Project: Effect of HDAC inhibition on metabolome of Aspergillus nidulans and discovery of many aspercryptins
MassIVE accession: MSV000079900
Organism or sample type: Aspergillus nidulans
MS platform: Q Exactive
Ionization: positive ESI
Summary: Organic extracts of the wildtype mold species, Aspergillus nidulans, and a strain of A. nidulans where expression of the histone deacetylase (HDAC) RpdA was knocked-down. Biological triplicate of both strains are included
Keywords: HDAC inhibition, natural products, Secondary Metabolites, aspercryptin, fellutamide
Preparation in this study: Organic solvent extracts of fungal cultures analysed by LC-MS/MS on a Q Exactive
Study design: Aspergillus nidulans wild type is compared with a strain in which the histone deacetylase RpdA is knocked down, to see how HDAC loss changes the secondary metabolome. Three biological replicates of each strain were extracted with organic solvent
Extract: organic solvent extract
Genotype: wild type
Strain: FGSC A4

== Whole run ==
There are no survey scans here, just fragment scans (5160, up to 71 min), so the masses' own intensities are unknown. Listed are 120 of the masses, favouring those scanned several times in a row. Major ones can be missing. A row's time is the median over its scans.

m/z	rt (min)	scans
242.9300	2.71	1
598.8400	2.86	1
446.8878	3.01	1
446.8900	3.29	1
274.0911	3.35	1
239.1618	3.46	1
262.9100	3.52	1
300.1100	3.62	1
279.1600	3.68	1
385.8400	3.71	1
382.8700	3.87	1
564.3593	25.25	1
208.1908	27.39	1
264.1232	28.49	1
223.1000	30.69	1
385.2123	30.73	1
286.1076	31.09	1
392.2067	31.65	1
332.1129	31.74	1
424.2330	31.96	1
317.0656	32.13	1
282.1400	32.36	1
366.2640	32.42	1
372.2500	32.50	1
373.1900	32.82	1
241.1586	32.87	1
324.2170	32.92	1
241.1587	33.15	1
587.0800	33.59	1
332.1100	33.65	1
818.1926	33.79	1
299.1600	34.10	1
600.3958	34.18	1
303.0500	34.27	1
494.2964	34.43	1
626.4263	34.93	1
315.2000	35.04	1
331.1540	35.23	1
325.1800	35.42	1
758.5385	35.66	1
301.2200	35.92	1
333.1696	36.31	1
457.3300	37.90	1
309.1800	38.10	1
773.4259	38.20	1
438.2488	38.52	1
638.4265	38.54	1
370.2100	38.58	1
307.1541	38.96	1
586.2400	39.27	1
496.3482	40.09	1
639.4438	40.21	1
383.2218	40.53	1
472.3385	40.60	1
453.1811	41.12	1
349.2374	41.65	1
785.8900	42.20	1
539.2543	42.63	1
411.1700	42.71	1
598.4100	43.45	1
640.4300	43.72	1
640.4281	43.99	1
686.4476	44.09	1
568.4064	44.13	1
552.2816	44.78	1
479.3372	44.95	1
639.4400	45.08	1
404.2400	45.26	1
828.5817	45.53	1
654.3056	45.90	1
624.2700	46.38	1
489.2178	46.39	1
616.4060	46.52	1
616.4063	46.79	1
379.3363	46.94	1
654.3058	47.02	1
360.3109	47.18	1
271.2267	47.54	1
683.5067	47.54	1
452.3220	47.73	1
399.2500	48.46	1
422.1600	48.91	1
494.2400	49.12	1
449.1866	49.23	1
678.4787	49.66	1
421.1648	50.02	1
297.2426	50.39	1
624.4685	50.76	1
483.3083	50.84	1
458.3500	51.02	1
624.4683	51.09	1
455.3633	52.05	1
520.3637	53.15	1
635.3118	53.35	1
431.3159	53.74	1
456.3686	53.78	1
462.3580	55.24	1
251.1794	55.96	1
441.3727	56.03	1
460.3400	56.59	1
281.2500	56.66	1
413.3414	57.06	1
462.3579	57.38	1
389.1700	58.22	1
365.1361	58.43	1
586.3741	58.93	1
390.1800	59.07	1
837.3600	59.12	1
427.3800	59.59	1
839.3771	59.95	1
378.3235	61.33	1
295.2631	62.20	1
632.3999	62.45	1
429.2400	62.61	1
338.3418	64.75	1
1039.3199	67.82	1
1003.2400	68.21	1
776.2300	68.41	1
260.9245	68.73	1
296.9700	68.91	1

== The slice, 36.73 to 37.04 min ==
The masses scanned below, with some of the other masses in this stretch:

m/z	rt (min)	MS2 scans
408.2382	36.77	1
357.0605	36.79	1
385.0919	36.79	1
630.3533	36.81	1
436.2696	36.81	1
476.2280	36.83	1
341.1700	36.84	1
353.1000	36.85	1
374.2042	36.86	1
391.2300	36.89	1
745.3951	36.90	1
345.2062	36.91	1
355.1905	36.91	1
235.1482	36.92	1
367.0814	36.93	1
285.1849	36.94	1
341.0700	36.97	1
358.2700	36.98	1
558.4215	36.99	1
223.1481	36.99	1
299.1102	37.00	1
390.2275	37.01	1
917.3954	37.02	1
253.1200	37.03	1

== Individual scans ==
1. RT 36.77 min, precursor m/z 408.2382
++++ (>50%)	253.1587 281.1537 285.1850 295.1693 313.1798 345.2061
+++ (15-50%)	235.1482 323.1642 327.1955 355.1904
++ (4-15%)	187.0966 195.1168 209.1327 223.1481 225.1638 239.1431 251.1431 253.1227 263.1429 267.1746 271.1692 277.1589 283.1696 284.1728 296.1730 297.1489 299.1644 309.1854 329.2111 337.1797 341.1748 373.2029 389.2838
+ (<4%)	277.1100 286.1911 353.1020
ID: Ion C22H34NO6+, likely [M+NH4]+ of C22H30O6; structure open.

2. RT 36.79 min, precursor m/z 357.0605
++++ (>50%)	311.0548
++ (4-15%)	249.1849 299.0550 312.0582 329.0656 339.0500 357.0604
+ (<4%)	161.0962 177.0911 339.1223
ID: The ion is C18H13O8+.

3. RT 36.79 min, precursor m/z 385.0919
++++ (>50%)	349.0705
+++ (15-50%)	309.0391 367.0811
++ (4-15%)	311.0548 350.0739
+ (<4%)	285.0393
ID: Assigned ions: 367.0811 C20H15O7+, 349.0705 C20H13O6+. Ion C20H17O8+, likely [M+H]+ of C20H16O8; structure open. Likely class: Anthracenes.
Possible structures for C20H16O8 [M+H]+ (probability):
  Nidurufin, CC12CCC(O)C(O1)c1c(cc3c(c1O)C(=O)c1c(O)cc(O)cc1C3=O)O2: 0.08
  CC12CC(O)CC(O1)c1c(cc3c(c1O)C(=O)c1c(O)cc(O)cc1C3=O)O2 (in silico): 0.05
  CC12Oc3cc4c(c(O)c3C(CCC1O)O2)C(=O)c1c(O)cc(O)cc1C4=O (in silico): 0.04
  none of these: 0.83

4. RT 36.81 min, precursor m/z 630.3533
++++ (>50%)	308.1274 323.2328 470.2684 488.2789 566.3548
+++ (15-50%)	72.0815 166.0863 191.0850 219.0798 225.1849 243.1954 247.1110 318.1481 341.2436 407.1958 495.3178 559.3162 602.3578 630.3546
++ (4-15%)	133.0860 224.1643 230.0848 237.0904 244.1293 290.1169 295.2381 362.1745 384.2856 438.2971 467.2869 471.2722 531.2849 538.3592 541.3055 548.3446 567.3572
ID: Low-mass fragments fit 72.0815 C4H10N+.

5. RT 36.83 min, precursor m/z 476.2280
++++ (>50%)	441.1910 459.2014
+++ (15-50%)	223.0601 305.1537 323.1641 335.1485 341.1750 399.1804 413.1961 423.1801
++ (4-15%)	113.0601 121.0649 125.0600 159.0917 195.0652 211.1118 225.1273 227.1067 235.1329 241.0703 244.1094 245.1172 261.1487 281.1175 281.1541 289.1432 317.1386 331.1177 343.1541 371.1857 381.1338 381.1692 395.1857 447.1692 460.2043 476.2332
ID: Ion C25H34NO8+, likely [M+NH4]+ of C25H30O8; structure open.

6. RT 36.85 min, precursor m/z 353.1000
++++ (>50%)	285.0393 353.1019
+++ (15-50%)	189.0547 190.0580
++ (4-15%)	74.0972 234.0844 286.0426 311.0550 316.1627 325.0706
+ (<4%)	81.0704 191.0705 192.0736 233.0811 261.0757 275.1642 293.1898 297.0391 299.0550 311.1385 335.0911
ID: Mass differences fit C3H6 to 311.0550. Low-mass fragments fit 74.0972 C4H12N+.

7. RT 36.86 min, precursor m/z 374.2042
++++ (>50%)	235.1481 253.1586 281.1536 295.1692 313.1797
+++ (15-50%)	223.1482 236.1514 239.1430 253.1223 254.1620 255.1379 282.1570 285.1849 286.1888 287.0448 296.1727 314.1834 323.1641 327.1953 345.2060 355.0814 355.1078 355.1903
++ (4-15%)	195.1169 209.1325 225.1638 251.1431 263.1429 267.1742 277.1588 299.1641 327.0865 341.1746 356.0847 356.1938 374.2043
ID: Best ion formula, uncertain: C22H29O5+. The selected precursor is its M+1 isotope peak.

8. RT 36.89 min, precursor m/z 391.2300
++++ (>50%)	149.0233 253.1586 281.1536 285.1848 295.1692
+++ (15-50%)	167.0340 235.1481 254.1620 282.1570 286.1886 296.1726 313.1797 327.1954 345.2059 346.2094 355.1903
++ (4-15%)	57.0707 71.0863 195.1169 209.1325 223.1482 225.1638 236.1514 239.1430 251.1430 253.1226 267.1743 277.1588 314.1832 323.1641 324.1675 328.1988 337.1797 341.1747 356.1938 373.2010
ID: Low-mass fragments fit 71.0863 C5H11+. Ranked ion formulas (unconfirmed): C23H35O3S+ 0.15.

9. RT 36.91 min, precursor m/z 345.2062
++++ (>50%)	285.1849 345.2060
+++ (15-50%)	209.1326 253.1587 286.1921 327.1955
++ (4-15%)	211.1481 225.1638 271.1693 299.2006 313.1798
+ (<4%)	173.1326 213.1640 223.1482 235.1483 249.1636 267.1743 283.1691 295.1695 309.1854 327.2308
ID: The ion is C21H29O4+.

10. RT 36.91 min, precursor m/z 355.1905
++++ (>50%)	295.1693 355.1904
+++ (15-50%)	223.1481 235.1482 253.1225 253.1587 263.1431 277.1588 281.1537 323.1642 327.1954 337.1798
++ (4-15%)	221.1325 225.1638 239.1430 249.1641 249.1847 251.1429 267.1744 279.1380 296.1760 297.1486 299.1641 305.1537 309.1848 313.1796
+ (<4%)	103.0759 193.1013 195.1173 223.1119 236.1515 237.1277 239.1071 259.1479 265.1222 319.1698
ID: The ion is C22H27O4+.

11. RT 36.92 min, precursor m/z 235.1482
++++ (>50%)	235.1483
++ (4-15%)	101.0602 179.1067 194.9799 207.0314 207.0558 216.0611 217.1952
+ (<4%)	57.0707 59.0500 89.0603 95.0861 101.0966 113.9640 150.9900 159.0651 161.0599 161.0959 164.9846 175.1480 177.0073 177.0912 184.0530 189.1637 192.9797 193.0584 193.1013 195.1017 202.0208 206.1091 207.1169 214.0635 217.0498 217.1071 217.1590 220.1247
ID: Mass differences fit C2H4 to 207.1169, C3H6 to 193.1013. Best ion formula, uncertain: C18H19+. This ion alone may not settle the call.

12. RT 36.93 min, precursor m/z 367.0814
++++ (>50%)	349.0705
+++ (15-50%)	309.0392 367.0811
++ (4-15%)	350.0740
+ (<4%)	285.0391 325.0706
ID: Ion C20H15O7+, likely [M+H]+ of C20H14O7; structure open.
Possible structures for C20H14O7 [M+H]+ (probability):
  CC12CC=CC(O1)c1c(cc3c(c1O)C(=O)c1c(O)cc(O)cc1C3=O)O2: 0.20
  none of these: 0.80

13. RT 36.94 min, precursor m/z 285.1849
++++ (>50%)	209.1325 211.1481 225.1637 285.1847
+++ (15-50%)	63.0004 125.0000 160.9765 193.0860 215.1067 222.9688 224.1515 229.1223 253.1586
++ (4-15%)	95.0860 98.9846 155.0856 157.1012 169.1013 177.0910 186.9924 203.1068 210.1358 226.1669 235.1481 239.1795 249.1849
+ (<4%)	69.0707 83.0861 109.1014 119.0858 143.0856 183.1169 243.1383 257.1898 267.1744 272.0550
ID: Fragments: 253.1586 C18H21O+, 229.1223 C15H17O2+, 225.1637 C17H21+, 215.1067 C14H15O2+, 211.1481 C16H19+, 209.1325 C16H17+. The ion is C19H25O2+.

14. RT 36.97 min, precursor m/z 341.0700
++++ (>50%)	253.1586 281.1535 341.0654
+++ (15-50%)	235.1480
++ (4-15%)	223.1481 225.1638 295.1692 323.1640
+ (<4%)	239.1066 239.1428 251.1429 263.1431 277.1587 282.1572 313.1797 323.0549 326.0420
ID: Probably not a sample metabolite as such: calcium adduct ion, CaC14H20NO4Cl+.

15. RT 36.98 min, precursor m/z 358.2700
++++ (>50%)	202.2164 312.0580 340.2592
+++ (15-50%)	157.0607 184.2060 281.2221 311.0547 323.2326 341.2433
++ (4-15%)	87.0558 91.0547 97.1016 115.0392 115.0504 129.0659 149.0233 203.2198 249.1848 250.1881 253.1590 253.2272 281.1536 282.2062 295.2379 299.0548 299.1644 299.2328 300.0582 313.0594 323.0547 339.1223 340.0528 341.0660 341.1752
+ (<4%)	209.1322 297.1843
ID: Ion C18H36N3O4+, likely [M+H]+ of C18H35N3O4; structure open. Likely class: Carboxylic acids and derivatives.

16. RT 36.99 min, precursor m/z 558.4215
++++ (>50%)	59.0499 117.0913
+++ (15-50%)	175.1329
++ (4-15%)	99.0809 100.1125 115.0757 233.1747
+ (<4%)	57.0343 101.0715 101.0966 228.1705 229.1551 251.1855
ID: Peaks explained: 175.1329 C9H19O3+, 117.0913 C6H13O2+, 59.0499 C3H7O+. Best structure, with high confidence: PPG (9), CC(O)COC(C)COC(C)COC(C)COC(C)COC(C)COC(C)COC(C)COC(C)CO (C27H56O10, [M+NH4]+). Likely class: Organooxygen compounds.
Possible structures for C27H56O10 [M+NH4]+ (probability):
  PPG (9), CC(O)COC(C)COC(C)COC(C)COC(C)COC(C)COC(C)COC(C)COC(C)CO: 0.95
  none of these: 0.05

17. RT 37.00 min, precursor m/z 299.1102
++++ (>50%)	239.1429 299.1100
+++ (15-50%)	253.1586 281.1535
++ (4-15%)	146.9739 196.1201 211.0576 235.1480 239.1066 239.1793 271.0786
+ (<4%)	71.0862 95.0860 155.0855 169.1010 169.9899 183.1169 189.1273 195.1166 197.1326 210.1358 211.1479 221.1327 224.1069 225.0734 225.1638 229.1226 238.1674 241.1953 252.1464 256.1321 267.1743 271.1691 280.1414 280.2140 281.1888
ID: Probably not a sample metabolite as such: calcium adduct ion, CaC12H23N2O2S+.

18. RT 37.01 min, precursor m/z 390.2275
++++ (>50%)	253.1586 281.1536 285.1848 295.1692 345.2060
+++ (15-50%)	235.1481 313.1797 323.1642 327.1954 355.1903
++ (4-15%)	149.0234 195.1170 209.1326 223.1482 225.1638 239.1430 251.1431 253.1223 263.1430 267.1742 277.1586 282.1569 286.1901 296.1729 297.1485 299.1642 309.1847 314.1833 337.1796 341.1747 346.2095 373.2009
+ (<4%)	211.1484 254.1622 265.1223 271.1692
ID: Ion C22H32NO5+, likely [M+NH4]+ of C22H28O5; structure open. Likely class: Prenol lipids.

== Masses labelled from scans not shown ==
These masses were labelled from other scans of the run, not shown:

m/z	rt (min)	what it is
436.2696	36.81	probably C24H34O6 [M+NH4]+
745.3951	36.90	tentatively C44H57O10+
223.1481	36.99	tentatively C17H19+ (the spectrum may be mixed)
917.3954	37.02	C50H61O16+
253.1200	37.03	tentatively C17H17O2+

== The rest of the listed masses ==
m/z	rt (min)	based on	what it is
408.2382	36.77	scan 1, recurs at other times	probably C22H30O6 [M+NH4]+ (perhaps background, or a peak's tail)
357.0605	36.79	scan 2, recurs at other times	C18H13O8+ (perhaps background, or a peak's tail)
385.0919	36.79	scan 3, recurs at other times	probably C20H16O8 [M+H]+ (perhaps background, or a peak's tail)
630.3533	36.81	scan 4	unassigned
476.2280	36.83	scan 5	probably C25H30O8 [M+NH4]+
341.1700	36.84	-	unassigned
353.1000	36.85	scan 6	unassigned
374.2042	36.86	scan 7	perhaps an isotope peak of C22H29O5+
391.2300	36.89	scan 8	unassigned
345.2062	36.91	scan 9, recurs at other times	C21H29O4+ (perhaps background, or a peak's tail)
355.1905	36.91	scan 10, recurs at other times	C22H27O4+ (perhaps background, or a peak's tail)
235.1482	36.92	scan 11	tentatively C18H19+
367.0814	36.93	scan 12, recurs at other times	probably C20H14O7 [M+H]+ (perhaps background, or a peak's tail)
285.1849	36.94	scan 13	C19H25O2+
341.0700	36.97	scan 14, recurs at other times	probably a calcium adduct ion (perhaps background, or a peak's tail)
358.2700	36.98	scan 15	probably C18H35N3O4 [M+H]+
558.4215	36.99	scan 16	PPG (9), C27H56O10 [M+NH4]+, usually a lab contaminant
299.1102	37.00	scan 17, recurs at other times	probably a calcium adduct ion (perhaps background, or a peak's tail)
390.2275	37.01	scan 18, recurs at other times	probably C22H28O5 [M+NH4]+ (perhaps background, or a peak's tail)